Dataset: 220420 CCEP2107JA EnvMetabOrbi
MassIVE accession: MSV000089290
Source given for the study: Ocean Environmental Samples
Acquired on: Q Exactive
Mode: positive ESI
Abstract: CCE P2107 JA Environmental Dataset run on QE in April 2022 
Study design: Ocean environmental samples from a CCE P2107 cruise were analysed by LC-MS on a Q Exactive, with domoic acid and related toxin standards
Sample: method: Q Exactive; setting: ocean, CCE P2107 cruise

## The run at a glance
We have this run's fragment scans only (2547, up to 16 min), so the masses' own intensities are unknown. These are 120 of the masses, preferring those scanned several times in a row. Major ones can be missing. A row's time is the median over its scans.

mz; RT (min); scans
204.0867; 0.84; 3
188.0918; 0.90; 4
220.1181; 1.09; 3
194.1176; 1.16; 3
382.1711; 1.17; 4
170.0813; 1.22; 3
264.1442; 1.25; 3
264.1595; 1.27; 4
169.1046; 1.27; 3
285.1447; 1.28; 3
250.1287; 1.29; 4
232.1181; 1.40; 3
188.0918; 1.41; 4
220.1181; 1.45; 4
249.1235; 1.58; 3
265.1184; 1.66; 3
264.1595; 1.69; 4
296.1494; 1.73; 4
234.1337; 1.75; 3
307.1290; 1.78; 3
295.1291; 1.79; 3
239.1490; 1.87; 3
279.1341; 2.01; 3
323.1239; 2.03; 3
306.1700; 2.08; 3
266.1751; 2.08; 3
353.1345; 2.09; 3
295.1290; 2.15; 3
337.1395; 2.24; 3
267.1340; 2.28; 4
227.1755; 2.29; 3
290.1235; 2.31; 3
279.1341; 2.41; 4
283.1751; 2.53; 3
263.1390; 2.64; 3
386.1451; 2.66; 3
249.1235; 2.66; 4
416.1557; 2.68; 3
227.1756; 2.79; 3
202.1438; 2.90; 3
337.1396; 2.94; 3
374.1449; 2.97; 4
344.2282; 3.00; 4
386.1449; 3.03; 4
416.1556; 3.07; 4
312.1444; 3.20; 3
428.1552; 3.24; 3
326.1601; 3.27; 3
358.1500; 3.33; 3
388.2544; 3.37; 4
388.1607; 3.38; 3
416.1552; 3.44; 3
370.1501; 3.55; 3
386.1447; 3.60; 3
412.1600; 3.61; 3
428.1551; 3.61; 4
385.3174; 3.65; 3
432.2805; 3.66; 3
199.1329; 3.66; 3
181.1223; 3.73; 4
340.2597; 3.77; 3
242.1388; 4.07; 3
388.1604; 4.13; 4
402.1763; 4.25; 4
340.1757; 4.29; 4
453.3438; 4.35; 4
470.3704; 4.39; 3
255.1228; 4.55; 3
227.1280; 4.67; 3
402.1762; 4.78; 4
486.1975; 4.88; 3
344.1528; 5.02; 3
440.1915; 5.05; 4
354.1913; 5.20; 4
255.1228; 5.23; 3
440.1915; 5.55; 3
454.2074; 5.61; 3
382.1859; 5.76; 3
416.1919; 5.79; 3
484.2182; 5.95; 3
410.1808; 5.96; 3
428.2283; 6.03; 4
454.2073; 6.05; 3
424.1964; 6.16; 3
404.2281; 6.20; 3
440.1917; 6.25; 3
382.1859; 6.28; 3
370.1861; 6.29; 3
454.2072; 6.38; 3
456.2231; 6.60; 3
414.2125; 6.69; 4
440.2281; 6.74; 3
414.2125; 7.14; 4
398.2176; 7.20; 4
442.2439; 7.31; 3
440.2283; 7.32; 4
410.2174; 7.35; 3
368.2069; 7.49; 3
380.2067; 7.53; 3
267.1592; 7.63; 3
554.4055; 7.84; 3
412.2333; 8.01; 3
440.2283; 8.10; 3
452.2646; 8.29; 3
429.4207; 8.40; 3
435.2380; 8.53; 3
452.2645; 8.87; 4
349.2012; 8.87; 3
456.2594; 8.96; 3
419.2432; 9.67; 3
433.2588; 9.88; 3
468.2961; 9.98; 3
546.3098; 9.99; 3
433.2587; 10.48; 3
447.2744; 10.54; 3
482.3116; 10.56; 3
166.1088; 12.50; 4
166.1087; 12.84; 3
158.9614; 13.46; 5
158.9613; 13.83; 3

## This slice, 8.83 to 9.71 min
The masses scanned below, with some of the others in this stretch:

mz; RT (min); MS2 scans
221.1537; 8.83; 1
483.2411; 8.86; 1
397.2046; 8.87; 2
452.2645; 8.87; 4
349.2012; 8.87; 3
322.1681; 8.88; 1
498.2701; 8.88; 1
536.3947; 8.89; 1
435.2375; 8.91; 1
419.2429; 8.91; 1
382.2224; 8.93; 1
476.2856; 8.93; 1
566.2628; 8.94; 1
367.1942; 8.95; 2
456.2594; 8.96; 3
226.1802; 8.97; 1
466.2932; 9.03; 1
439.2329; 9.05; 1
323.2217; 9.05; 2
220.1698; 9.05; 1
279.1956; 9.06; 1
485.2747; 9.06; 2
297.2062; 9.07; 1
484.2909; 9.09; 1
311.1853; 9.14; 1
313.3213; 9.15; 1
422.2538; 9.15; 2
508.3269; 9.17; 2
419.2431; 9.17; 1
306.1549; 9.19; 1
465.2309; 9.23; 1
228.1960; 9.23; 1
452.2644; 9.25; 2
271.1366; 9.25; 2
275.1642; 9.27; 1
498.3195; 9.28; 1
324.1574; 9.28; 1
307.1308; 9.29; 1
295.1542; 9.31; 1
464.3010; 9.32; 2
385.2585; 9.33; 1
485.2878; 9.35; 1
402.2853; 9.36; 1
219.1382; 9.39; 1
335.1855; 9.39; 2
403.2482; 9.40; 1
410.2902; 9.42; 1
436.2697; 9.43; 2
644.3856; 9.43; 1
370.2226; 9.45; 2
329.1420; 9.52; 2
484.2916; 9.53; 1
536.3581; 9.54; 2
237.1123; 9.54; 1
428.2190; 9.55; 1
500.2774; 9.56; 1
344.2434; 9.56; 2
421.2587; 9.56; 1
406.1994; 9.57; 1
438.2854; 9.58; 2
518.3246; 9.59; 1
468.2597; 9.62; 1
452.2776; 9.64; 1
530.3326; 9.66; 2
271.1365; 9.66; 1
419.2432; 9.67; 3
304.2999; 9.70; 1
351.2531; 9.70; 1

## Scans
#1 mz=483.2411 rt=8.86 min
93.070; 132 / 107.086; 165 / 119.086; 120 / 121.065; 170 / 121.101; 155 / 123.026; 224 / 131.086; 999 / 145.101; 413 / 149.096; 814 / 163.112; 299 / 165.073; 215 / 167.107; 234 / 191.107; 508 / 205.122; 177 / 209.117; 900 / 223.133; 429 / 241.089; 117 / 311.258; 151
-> Best ion formula, uncertain: C25H39O7S+. (p = 0.56).
Peak assignments:
- m/z 311.258 C19H35O3+ loss of C6H4O4S
- m/z 241.089 C12H17O3S+
- m/z 223.133 C13H19O3+
- m/z 209.117 C12H17O3+
- m/z 205.122 C13H17O2+
- m/z 191.107 C12H15O2+
- m/z 167.107 C10H15O2+
- m/z 165.073 C10H13S+
- m/z 163.112 C11H15O+
- m/z 123.026 C7H7S+
- m/z 121.101 C9H13+
- m/z 121.065 C8H9O+
- m/z 119.086 C9H11+
- m/z 107.086 C8H11+
- m/z 93.070 C7H9+

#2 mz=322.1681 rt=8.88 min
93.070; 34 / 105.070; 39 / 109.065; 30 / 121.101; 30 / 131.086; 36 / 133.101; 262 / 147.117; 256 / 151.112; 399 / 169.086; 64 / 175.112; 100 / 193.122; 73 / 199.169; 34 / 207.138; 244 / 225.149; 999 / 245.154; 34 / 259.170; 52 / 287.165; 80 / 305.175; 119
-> Tentative formulas, best first: C14H28NO5S+, score 0.53. Top candidate: [M+H]+ of C14H27NO5S. If C14H28NO5S+: fragments: 225.149 C13H21O3+, 207.138 C13H19O2+, 193.122 C12H17O2+, 175.112 C12H15O+, 169.086 C9H13O3+, 151.112 C10H15O+, 147.117 C11H15+.

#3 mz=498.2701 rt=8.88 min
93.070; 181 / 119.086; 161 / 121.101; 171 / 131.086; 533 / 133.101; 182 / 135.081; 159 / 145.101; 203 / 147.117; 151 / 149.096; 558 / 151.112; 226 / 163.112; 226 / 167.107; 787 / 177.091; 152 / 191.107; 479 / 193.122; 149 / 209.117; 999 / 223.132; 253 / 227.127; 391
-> Likely formula C25H36O9 ([M+NH4]+, ion C25H40NO9+). (p = 0.84).
Peak assignments:
- m/z 227.127 C12H19O4+
- m/z 223.132 C13H19O3+
- m/z 209.117 C12H17O3+
- m/z 193.122 C12H17O2+
- m/z 191.107 C12H15O2+
- m/z 177.091 C11H13O2+
- m/z 167.107 C10H15O2+
- m/z 163.112 C11H15O+
- m/z 151.112 C10H15O+
- m/z 147.117 C11H15+
- m/z 135.081 C9H11O+
- m/z 121.101 C9H13+
- m/z 119.086 C9H11+
- m/z 93.070 C7H9+

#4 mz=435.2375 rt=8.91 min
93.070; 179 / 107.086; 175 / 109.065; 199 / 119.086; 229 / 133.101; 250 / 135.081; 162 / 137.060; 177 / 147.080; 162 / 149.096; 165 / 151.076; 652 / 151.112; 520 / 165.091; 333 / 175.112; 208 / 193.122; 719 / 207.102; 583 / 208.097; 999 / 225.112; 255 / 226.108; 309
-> The ion is C24H35O7+. (p = 0.99).
Peak assignments:
- m/z 225.112 C12H17O4+
- m/z 207.102 C12H15O3+
- m/z 193.122 C12H17O2+
- m/z 175.112 C12H15O+
- m/z 165.091 C10H13O2+
- m/z 151.112 C10H15O+
- m/z 151.076 C9H11O2+
- m/z 147.080 C10H11O+
- m/z 137.060 C8H9O2+
- m/z 135.081 C9H11O+
- m/z 119.086 C9H11+
- m/z 109.065 C7H9O+
- m/z 107.086 C8H11+
- m/z 93.070 C7H9+

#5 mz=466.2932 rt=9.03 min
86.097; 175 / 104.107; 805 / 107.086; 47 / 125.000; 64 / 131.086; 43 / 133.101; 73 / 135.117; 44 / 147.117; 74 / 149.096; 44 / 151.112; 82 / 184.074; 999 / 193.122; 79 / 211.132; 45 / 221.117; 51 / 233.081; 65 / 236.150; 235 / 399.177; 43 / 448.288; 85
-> Lipid: LPC 14:1 (C22H44NO7P, [M+H]+).
Peak assignments:
- m/z 233.081 C13H13O4+
- m/z 221.117 C13H17O3+
- m/z 193.122 C12H17O2+
- m/z 184.074 C5H15NO4P+
- m/z 151.112 C10H15O+
- m/z 147.117 C11H15+
- m/z 135.117 C10H15+
- m/z 125.000 C2H6O4P+
- m/z 107.086 C8H11+
- m/z 104.107 C5H14NO+
- m/z 86.097 C5H12N+

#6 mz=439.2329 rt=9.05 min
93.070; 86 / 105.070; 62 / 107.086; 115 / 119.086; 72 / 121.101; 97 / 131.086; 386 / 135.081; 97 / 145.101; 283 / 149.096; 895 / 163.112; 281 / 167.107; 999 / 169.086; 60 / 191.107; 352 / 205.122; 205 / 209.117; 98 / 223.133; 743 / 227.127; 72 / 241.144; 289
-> The ion is C23H35O8+. (p = 0.98).
Peak assignments:
- m/z 241.144 C13H21O4+ loss of C10H14O4
- m/z 227.127 C12H19O4+
- m/z 223.133 C13H19O3+
- m/z 209.117 C12H17O3+
- m/z 205.122 C13H17O2+
- m/z 191.107 C12H15O2+
- m/z 169.086 C9H13O3+
- m/z 167.107 C10H15O2+
- m/z 163.112 C11H15O+
- m/z 135.081 C9H11O+
- m/z 121.101 C9H13+
- m/z 119.086 C9H11+
- m/z 107.086 C8H11+
- m/z 105.070 C8H9+
- m/z 93.070 C7H9+

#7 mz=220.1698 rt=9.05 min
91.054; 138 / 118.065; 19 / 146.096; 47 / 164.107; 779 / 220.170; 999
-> Likely formula C14H21NO ([M+H]+, ion C14H22NO+). (p = 0.83).
Peak assignments:
- m/z 220.170 precursor
- m/z 164.107 C10H14NO+ loss of C4H8
- m/z 146.096 C10H12N+ loss of C4H10O
- m/z 91.054 C7H7+ loss of C7H15NO

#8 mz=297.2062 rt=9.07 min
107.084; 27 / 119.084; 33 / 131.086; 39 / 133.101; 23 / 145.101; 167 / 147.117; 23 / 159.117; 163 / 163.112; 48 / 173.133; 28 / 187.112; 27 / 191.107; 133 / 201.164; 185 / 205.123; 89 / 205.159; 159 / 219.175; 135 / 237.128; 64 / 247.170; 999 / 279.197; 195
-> Likely formula C17H28O4 ([M+H]+, ion C17H29O4+). (p = 0.94).
Peak assignments:
- m/z 279.197 C17H27O3+ loss of H2O
- m/z 247.170 C16H23O2+
- m/z 219.175 C15H23O+ loss of C2H6O3
- m/z 205.159 C14H21O+ loss of C3H8O3
- m/z 201.164 C15H21+
- m/z 163.112 C11H15O+ loss of C6H14O3
- m/z 159.117 C12H15+

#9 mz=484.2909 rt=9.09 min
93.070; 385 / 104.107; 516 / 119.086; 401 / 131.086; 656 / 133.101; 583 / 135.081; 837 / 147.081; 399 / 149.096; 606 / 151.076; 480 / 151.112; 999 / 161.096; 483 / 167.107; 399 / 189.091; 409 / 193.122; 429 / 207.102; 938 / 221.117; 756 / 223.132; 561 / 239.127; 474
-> The ion is C25H42NO8+. (p = 1.00).
Peak assignments:
- m/z 239.127 C13H19O4+
- m/z 221.117 C13H17O3+
- m/z 207.102 C12H15O3+
- m/z 193.122 C12H17O2+
- m/z 189.091 C12H13O2+
- m/z 167.107 C10H15O2+
- m/z 161.096 C11H13O+
- m/z 151.112 C10H15O+
- m/z 151.076 C9H11O2+
- m/z 147.081 C10H11O+
- m/z 135.081 C9H11O+
- m/z 119.086 C9H11+
- m/z 93.070 C7H9+

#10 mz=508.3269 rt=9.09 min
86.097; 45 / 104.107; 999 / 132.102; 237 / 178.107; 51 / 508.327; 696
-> The ion is C28H46NO7+. (p = 0.93).
Peak assignments:
- m/z 508.327 precursor
- m/z 178.107 C7H16NO4+
- m/z 132.102 C6H14NO2+
- m/z 104.107 C5H14NO+
- m/z 86.097 C5H12N+

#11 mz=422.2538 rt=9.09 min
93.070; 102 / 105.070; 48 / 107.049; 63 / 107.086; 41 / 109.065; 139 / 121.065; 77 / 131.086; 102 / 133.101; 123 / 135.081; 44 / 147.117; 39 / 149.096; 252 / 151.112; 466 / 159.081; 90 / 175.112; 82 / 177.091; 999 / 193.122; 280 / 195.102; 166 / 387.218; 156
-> Likely formula C23H32O6 ([M+NH4]+, ion C23H36NO6+). (p = 0.98).
Peak assignments:
- m/z 195.102 C11H15O3+
- m/z 193.122 C12H17O2+
- m/z 177.091 C11H13O2+
- m/z 175.112 C12H15O+
- m/z 159.081 C11H11O+
- m/z 151.112 C10H15O+
- m/z 135.081 C9H11O+
- m/z 121.065 C8H9O+
- m/z 109.065 C7H9O+
- m/z 107.086 C8H11+
- m/z 107.049 C7H7O+
- m/z 105.070 C8H9+
- m/z 93.070 C7H9+

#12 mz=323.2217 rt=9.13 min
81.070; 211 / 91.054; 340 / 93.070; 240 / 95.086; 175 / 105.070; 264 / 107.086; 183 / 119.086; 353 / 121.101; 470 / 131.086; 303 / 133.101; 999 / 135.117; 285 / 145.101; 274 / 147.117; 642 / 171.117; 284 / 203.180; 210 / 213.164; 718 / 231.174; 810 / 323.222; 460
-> Level 3: related to the [M+H]+ ion of Dihydrotestosterone, CC12CCC3C(CCC4CC(=O)CCC43C)C1CCC2O, with +O2 (+31.9898 Da). That gives C19H30O4 ([M+H]+). The scaffold is a hypothesis.
Peak assignments:
- m/z 323.222 precursor
- m/z 213.164 C16H21+
- m/z 203.180 C15H23+ loss of C4H8O4
- m/z 171.117 C13H15+
- m/z 147.117 C11H15+ loss of C8H16O4
- m/z 135.117 C10H15+ loss of C9H16O4
- m/z 121.101 C9H13+
- m/z 119.086 C9H11+
- m/z 107.086 C8H11+
- m/z 105.070 C8H9+
- m/z 95.086 C7H11+
- m/z 93.070 C7H9+
- m/z 91.054 C7H7+
- m/z 81.070 C6H9+

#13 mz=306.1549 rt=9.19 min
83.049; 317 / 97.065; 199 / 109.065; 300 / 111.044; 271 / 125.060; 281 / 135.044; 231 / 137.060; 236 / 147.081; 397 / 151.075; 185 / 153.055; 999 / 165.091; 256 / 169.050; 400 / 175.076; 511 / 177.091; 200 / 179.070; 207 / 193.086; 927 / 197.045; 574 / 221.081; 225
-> Likely formula C13H20O7 ([M+NH4]+, ion C13H24NO7+). (p = 0.97).
Peak assignments:
- m/z 221.081 C12H13O4+
- m/z 193.086 C11H13O3+
- m/z 179.070 C10H11O3+
- m/z 177.091 C11H13O2+
- m/z 175.076 C11H11O2+
- m/z 165.091 C10H13O2+
- m/z 153.055 C8H9O3+
- m/z 151.075 C9H11O2+
- m/z 147.081 C10H11O+
- m/z 137.060 C8H9O2+
- m/z 135.044 C8H7O2+
- m/z 125.060 C7H9O2+ loss of C6H15NO5
- m/z 111.044 C6H7O2+ loss of C7H17NO5
- m/z 109.065 C7H9O+ loss of C6H15NO6
- m/z 97.065 C6H9O+
- m/z 83.049 C5H7O+

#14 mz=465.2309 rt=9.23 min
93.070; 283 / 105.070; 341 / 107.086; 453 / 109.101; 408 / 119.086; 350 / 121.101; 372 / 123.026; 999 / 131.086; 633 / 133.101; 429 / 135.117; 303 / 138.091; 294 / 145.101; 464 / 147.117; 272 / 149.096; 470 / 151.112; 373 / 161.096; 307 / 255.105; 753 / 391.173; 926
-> Best ion formula, uncertain: C25H37O6S+. (p = 0.67).
Peak assignments:
- m/z 255.105 C13H19O3S+
- m/z 161.096 C11H13O+
- m/z 151.112 C10H15O+
- m/z 147.117 C11H15+
- m/z 135.117 C10H15+
- m/z 123.026 C7H7S+
- m/z 121.101 C9H13+
- m/z 119.086 C9H11+
- m/z 109.101 C8H13+
- m/z 107.086 C8H11+
- m/z 105.070 C8H9+
- m/z 93.070 C7H9+

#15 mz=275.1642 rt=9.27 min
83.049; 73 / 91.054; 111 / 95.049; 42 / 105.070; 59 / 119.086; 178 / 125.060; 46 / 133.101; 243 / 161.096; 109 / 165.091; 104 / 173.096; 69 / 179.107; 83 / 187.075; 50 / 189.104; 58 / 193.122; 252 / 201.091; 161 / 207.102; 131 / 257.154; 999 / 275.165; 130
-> The ion is C17H23O3+. (p = 0.99).
Peak assignments:
- m/z 275.165 precursor
- m/z 257.154 C17H21O2+ loss of H2O
- m/z 207.102 C12H15O3+ loss of C5H8
- m/z 201.091 C13H13O2+ loss of C4H10O
- m/z 193.122 C12H17O2+ loss of C5H6O
- m/z 187.075 C12H11O2+ loss of C5H12O
- m/z 179.107 C11H15O2+ loss of C6H8O
- m/z 173.096 C12H13O+ loss of C5H10O2
- m/z 165.091 C10H13O2+ loss of C7H10O
- m/z 161.096 C11H13O+ loss of C6H10O2
- m/z 125.060 C7H9O2+ loss of C10H14O
- m/z 119.086 C9H11+ loss of C8H12O3
- m/z 105.070 C8H9+ loss of C9H14O3
- m/z 95.049 C6H7O+ loss of C11H16O2
- m/z 91.054 C7H7+ loss of C10H16O3
- m/z 83.049 C5H7O+ loss of C12H16O2

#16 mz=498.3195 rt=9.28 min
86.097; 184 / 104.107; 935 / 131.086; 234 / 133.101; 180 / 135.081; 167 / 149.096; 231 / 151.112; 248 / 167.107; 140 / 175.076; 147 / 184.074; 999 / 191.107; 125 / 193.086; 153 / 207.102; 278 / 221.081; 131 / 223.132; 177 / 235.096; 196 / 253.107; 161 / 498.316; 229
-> Likely formula C23H48NO8P ([M+H]+, ion C23H49NO8P+). (p = 0.90). Class: Glycerophospholipids.
Peak assignments:
- m/z 498.316 precursor
- m/z 253.107 C13H17O5+
- m/z 235.096 C13H15O4+
- m/z 223.132 C13H19O3+
- m/z 221.081 C12H13O4+
- m/z 207.102 C12H15O3+
- m/z 193.086 C11H13O3+
- m/z 191.107 C12H15O2+
- m/z 184.074 C5H15NO4P+
- m/z 175.076 C11H11O2+
- m/z 167.107 C10H15O2+
- m/z 151.112 C10H15O+
- m/z 135.081 C9H11O+
- m/z 104.107 C5H14NO+
- m/z 86.097 C5H12N+

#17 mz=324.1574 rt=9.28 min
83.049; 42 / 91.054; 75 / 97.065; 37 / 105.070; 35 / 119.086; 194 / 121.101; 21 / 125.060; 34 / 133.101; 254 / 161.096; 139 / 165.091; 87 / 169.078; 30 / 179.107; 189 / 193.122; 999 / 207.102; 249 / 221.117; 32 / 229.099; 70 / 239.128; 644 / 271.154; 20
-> The ion is C14H27ClNO5+. (p = 0.91).
Peak assignments:
- m/z 229.099 C12H18ClO2+
- m/z 193.122 C12H17O2+
- m/z 179.107 C11H15O2+
- m/z 165.091 C10H13O2+
- m/z 161.096 C11H13O+
- m/z 119.086 C9H11+
- m/z 91.054 C7H7+
- m/z 83.049 C5H7O+

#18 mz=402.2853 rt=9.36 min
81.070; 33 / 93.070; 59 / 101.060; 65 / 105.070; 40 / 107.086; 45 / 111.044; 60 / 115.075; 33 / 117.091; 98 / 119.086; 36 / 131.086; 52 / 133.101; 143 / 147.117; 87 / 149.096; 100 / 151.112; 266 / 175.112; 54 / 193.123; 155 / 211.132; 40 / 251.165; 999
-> Likely formula C21H36O6 ([M+NH4]+, ion C21H40NO6+). Much of the strong signal is not assigned to this ion.

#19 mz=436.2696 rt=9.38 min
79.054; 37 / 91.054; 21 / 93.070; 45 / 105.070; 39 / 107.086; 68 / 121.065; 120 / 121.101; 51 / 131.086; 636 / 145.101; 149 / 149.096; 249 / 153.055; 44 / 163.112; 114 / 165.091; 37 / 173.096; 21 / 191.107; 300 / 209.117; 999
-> The ion is C24H38NO6+. (p = 0.99).
Peak assignments:
- m/z 209.117 C12H17O3+
- m/z 191.107 C12H15O2+
- m/z 163.112 C11H15O+
- m/z 153.055 C8H9O3+
- m/z 121.101 C9H13+
- m/z 121.065 C8H9O+
- m/z 107.086 C8H11+
- m/z 93.070 C7H9+

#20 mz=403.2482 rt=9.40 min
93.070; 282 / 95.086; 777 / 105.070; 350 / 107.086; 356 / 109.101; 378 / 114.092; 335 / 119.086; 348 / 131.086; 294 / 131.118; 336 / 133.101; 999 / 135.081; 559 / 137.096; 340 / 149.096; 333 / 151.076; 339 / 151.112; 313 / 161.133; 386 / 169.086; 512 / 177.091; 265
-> The ion is C24H35O5+. (p = 1.00).
Peak assignments:
- m/z 177.091 C11H13O2+
- m/z 169.086 C9H13O3+
- m/z 161.133 C12H17+
- m/z 151.112 C10H15O+
- m/z 151.076 C9H11O2+
- m/z 137.096 C9H13O+
- m/z 135.081 C9H11O+
- m/z 119.086 C9H11+
- m/z 109.101 C8H13+
- m/z 107.086 C8H11+
- m/z 105.070 C8H9+
- m/z 95.086 C7H11+
- m/z 93.070 C7H9+

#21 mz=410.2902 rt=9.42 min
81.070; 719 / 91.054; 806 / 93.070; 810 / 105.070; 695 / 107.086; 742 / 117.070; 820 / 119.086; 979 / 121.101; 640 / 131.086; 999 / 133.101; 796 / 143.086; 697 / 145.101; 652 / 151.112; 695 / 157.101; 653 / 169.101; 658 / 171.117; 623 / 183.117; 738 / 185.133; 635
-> Likely formula C23H36O5 ([M+NH4]+, ion C23H40NO5+). (p = 0.92).
Peak assignments:
- m/z 185.133 C14H17+
- m/z 183.117 C14H15+
- m/z 171.117 C13H15+
- m/z 169.101 C13H13+
- m/z 157.101 C12H13+
- m/z 151.112 C10H15O+
- m/z 143.086 C11H11+
- m/z 121.101 C9H13+
- m/z 119.086 C9H11+
- m/z 117.070 C9H9+
- m/z 107.086 C8H11+
- m/z 105.070 C8H9+
- m/z 93.070 C7H9+
- m/z 91.054 C7H7+
- m/z 81.070 C6H9+

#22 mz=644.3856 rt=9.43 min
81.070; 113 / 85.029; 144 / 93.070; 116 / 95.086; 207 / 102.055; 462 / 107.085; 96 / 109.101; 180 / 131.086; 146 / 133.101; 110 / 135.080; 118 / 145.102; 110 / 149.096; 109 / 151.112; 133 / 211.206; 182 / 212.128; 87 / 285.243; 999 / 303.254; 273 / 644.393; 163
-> The ion is C29H58NO14+. (p = 0.99).
Peak assignments:
- m/z 644.393 precursor
- m/z 303.254 C17H35O4+
- m/z 285.243 C17H33O3+
- m/z 212.128 C11H18NO3+
- m/z 211.206 C14H27O+
- m/z 151.112 C10H15O+
- m/z 135.080 C9H11O+
- m/z 109.101 C8H13+
- m/z 107.085 C8H11+
- m/z 95.086 C7H11+
- m/z 93.070 C7H9+
- m/z 85.029 C4H5O2+
- m/z 81.070 C6H9+

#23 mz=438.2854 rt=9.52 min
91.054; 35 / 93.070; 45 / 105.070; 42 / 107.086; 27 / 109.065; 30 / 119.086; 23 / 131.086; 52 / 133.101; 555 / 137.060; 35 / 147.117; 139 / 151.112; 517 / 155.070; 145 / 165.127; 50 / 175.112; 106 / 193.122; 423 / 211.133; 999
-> The ion is C24H40NO6+. (p = 1.00).
Peak assignments:
- m/z 211.133 C12H19O3+
- m/z 193.122 C12H17O2+
- m/z 175.112 C12H15O+
- m/z 165.127 C11H17O+
- m/z 155.070 C8H11O3+
- m/z 151.112 C10H15O+
- m/z 147.117 C11H15+
- m/z 105.070 C8H9+
- m/z 93.070 C7H9+

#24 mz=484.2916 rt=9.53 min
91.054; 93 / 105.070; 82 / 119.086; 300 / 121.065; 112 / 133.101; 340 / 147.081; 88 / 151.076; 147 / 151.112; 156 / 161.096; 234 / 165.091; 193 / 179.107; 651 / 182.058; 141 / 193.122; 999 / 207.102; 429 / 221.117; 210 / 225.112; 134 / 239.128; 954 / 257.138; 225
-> Likely formula C25H38O8 ([M+NH4]+, ion C25H42NO8+). (p = 0.96).
Peak assignments:
- m/z 257.138 C13H21O5+
- m/z 239.128 C13H19O4+
- m/z 225.112 C12H17O4+
- m/z 221.117 C13H17O3+
- m/z 207.102 C12H15O3+
- m/z 193.122 C12H17O2+
- m/z 182.058 C9H10O4+•
- m/z 179.107 C11H15O2+
- m/z 165.091 C10H13O2+
- m/z 161.096 C11H13O+
- m/z 151.112 C10H15O+
- m/z 151.076 C9H11O2+
- m/z 147.081 C10H11O+
- m/z 121.065 C8H9O+
- m/z 119.086 C9H11+
- m/z 105.070 C8H9+
- m/z 91.054 C7H7+

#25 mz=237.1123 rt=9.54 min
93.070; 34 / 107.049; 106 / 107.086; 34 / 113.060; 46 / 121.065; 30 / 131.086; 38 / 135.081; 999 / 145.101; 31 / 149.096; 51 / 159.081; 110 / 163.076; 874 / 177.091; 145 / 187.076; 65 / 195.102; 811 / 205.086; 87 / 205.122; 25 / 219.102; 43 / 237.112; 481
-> Level 3: related to the [M+H]+ ion of 1-acetyl-2,4-dimethoxybenzene, COc1ccc(C(C)=O)c(OC)c1, with +C3H4O (+56.0262 Da). Likely C13H16O4, observed as [M+H]+. The link is tentative.
Peak assignments:
- m/z 237.112 precursor
- m/z 219.102 C13H15O3+ loss of H2O
- m/z 195.102 C11H15O3+ loss of C2H2O
- m/z 187.076 C12H11O2+
- m/z 177.091 C11H13O2+ loss of C2H4O2
- m/z 163.076 C10H11O2+ loss of C3H6O2
- m/z 159.081 C11H11O+ loss of C2H6O3
- m/z 135.081 C9H11O+ loss of C4H6O3
- m/z 121.065 C8H9O+ loss of C5H8O3
- m/z 107.049 C7H7O+ loss of C6H10O3

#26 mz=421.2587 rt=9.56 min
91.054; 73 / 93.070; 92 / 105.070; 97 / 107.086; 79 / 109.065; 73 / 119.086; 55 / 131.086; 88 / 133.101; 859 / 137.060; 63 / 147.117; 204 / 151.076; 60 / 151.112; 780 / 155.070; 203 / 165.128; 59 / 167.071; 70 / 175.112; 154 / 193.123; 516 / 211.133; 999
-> The ion is C24H37O6+. (p = 1.00).
Peak assignments:
- m/z 211.133 C12H19O3+
- m/z 193.123 C12H17O2+
- m/z 175.112 C12H15O+
- m/z 167.071 C9H11O3+
- m/z 165.128 C11H17O+
- m/z 155.070 C8H11O3+
- m/z 151.112 C10H15O+
- m/z 151.076 C9H11O2+
- m/z 147.117 C11H15+
- m/z 137.060 C8H9O2+
- m/z 119.086 C9H11+
- m/z 109.065 C7H9O+
- m/z 107.086 C8H11+
- m/z 105.070 C8H9+
- m/z 93.070 C7H9+
- m/z 91.054 C7H7+

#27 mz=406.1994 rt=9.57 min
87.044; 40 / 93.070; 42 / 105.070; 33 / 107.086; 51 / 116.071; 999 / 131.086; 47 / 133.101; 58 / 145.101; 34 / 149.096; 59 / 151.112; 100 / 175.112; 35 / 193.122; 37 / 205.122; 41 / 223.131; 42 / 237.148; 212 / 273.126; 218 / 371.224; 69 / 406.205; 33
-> Tentative formulas, best first: C18H33NO7P+, score 0.15. Fragments with one fitting formula: 151.112 C10H15O+, 116.071 C5H10NO2+, 107.086 C8H11+.

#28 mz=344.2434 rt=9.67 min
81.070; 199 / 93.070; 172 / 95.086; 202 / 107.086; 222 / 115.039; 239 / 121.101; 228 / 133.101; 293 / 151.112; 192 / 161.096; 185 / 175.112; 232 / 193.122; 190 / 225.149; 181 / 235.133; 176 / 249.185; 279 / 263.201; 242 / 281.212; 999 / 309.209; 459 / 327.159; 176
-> Likely formula C18H30O5 ([M+NH4]+, ion C18H34NO5+). (p = 0.94).
Peak assignments:
- m/z 281.212 C17H29O3+ loss of CH5NO2
- m/z 263.201 C17H27O2+
- m/z 249.185 C16H25O2+
- m/z 225.149 C13H21O3+ loss of C5H13NO2
- m/z 175.112 C12H15O+
- m/z 161.096 C11H13O+
- m/z 151.112 C10H15O+ loss of C8H19NO4
- m/z 121.101 C9H13+
- m/z 115.039 C5H7O3+
- m/z 107.086 C8H11+
- m/z 95.086 C7H11+
- m/z 93.070 C7H9+
- m/z 81.070 C6H9+

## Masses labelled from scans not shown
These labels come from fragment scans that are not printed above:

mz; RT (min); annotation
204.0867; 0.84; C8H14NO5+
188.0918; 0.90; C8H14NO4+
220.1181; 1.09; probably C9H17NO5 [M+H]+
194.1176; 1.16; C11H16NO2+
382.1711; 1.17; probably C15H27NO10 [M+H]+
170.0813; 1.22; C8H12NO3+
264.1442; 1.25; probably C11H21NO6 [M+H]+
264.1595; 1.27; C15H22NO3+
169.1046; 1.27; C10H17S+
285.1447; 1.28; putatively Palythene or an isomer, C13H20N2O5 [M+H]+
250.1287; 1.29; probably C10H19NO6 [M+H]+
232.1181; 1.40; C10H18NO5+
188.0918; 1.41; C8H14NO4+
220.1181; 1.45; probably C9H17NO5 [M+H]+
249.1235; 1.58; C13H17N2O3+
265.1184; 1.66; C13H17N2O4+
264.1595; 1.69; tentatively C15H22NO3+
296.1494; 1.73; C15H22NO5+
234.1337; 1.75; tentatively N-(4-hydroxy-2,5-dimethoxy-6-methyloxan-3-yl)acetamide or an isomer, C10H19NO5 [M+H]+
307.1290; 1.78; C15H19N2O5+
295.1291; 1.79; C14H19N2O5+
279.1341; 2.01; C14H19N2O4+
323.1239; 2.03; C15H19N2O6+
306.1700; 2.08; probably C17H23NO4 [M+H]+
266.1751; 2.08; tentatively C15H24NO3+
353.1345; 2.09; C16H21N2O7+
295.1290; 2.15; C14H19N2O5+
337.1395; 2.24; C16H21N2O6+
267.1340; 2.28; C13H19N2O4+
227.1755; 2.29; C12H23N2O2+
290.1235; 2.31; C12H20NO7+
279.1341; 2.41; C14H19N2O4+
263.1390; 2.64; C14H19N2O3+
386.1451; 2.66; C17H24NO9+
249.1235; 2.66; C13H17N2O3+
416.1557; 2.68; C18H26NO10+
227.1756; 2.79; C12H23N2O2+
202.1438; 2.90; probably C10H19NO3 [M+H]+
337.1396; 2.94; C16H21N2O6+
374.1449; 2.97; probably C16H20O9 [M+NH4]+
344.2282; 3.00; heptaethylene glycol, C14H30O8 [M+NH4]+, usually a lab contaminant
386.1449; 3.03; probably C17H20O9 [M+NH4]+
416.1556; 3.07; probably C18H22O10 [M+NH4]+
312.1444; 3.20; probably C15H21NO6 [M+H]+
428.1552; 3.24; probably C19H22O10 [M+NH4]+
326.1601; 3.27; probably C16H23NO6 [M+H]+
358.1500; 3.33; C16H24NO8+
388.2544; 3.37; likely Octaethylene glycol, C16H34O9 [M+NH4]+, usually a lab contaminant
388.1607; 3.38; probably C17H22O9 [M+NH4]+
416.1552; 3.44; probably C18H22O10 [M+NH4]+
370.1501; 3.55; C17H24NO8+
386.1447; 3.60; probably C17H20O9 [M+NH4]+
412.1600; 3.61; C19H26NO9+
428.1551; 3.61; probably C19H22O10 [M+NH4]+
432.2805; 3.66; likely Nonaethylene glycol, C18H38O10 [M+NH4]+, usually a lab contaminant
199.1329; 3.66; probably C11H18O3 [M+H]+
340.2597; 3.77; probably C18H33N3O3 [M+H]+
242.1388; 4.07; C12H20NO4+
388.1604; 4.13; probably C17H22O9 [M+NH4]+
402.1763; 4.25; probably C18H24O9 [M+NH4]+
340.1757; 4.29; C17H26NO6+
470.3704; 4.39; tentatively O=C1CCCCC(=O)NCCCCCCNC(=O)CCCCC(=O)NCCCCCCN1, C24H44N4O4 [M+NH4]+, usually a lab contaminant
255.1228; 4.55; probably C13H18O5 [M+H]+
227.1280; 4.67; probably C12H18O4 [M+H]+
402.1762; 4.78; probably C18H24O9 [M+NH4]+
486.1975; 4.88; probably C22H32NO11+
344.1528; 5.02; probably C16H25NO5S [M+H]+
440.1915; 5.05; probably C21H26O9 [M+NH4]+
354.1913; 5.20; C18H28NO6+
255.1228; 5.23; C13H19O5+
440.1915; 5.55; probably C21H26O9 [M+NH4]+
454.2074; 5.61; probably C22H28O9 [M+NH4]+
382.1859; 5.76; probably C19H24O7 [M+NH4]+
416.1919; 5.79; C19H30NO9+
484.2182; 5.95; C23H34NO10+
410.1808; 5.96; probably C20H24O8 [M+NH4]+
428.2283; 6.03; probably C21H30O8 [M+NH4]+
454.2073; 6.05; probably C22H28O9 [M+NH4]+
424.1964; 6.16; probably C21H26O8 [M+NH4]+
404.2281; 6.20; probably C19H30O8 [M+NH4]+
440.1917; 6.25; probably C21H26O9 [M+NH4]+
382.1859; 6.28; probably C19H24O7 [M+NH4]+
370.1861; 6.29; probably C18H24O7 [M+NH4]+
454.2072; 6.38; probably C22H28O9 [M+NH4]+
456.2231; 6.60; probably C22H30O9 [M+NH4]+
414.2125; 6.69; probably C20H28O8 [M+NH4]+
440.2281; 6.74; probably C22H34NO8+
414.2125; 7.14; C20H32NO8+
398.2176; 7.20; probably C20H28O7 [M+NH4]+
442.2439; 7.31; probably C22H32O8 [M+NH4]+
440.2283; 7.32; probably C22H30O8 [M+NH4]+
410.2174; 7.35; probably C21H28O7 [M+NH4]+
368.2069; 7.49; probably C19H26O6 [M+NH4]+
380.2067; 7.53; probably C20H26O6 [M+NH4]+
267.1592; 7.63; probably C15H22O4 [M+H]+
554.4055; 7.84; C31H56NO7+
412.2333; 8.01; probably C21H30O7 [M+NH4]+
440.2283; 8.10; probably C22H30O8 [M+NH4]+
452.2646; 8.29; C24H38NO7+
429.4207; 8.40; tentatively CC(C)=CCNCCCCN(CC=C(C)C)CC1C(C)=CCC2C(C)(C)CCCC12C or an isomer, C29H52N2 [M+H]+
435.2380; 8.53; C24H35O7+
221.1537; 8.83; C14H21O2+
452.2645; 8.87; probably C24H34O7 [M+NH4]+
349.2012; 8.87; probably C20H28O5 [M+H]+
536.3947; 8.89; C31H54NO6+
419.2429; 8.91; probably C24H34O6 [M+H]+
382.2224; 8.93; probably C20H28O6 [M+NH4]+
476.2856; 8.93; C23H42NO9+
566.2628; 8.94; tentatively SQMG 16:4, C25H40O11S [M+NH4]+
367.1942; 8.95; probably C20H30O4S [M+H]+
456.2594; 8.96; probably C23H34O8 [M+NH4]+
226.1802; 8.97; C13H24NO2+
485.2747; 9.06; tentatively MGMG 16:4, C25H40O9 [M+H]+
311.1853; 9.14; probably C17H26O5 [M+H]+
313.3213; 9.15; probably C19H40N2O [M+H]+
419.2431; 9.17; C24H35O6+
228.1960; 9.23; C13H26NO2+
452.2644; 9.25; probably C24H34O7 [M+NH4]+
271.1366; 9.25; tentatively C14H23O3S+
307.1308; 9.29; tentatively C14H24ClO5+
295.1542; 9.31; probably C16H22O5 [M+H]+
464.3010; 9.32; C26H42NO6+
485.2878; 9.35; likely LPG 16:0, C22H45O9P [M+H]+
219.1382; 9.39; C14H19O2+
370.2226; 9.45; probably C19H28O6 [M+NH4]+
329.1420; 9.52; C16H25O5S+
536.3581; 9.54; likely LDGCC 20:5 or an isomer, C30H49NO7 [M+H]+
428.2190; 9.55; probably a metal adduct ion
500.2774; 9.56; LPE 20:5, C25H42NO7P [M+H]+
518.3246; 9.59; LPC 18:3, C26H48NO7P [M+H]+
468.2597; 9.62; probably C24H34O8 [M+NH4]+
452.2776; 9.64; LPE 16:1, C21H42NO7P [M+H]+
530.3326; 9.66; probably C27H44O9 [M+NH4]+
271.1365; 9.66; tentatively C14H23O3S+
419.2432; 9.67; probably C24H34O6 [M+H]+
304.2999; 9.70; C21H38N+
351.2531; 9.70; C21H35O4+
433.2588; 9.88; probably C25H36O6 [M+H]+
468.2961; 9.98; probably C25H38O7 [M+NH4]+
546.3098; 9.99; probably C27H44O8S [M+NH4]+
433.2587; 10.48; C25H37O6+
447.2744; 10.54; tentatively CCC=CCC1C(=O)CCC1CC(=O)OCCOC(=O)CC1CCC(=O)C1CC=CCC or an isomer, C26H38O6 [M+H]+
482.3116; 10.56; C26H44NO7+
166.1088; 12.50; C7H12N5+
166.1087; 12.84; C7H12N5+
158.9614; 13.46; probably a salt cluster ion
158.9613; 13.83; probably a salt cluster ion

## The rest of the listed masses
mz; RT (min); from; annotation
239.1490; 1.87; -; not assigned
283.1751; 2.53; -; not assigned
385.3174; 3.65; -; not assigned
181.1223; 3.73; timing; probably [M+H-H2O]+ of the molecule that gives 199.1329 (C11H18O3)
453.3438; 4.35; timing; probably [M+H]+ of the molecule that gives 470.3704 (tentatively O=C1CCCCC(=O)NCCCCCCNC(=O)CCCCC(=O)NCCCCCCN1), usually a lab contaminant
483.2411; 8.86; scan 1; tentatively C25H39O7S+
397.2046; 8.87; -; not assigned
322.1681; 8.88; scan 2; not assigned
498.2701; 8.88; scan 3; probably C25H36O9 [M+NH4]+
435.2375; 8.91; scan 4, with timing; probably [M+H]+ of the molecule that gives 452.2645 (C24H34O7)
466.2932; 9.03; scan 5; LPC 14:1, C22H44NO7P [M+H]+
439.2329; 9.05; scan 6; C23H35O8+
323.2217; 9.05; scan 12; probably C19H30O4 [M+H]+
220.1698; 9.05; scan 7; probably C14H21NO [M+H]+
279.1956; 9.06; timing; probably [M+H-H2O]+ of the molecule that gives 297.2062 (C17H28O4)
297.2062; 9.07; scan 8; probably C17H28O4 [M+H]+
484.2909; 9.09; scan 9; C25H42NO8+
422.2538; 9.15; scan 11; probably C23H32O6 [M+NH4]+
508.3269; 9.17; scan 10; C28H46NO7+
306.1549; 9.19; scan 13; probably C13H20O7 [M+NH4]+
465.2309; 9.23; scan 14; tentatively C25H37O6S+
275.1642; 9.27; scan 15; C17H23O3+
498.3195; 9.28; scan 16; probably C23H48NO8P [M+H]+
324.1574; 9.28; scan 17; C14H27ClNO5+
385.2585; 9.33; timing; probably [M+H]+ of the molecule that gives 402.2853 (C21H36O6)
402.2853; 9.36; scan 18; probably C21H36O6 [M+NH4]+ (the spectrum may be mixed)
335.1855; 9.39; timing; probably [M+H-H2O]+ of the molecule that gives 370.2226 (C19H28O6)
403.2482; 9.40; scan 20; C24H35O5+
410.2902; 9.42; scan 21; probably C23H36O5 [M+NH4]+
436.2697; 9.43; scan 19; C24H38NO6+
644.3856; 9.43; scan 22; C29H58NO14+
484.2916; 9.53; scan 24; probably C25H38O8 [M+NH4]+
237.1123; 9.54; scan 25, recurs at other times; probably C13H16O4 [M+H]+ (perhaps background, or a peak's tail)
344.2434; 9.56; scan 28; probably C18H30O5 [M+NH4]+
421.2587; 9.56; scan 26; C24H37O6+
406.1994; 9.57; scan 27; not assigned
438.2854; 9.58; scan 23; C24H40NO6+

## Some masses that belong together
- At 3.66 min, 2 masses probably come from one molecule, C11H18O3: 199.1329 [M+H]+ and 181.1223 [M+H-H2O]+.
- At 4.39 min, 2 masses probably come from one molecule, tentatively O=C1CCCCC(=O)NCCCCCCNC(=O)CCCCC(=O)NCCCCCCN1 (C24H44N4O4), usually a lab contaminant: 470.3704 [M+NH4]+ and 453.3438 [M+H]+.
- At 8.87 min, 2 masses probably come from one molecule, C24H34O7: 452.2645 [M+NH4]+ and 435.2375 [M+H]+.
- At 9.07 min, 2 masses probably come from one molecule, C17H28O4: 297.2062 [M+H]+ and 279.1956 [M+H-H2O]+.
- At 9.36 min, 2 masses probably come from one molecule, C21H36O6: 402.2853 [M+NH4]+ and 385.2585 [M+H]+.
- At 9.45 min, 2 masses probably come from one molecule, C19H28O6: 370.2226 [M+NH4]+ and 335.1855 [M+H-H2O]+.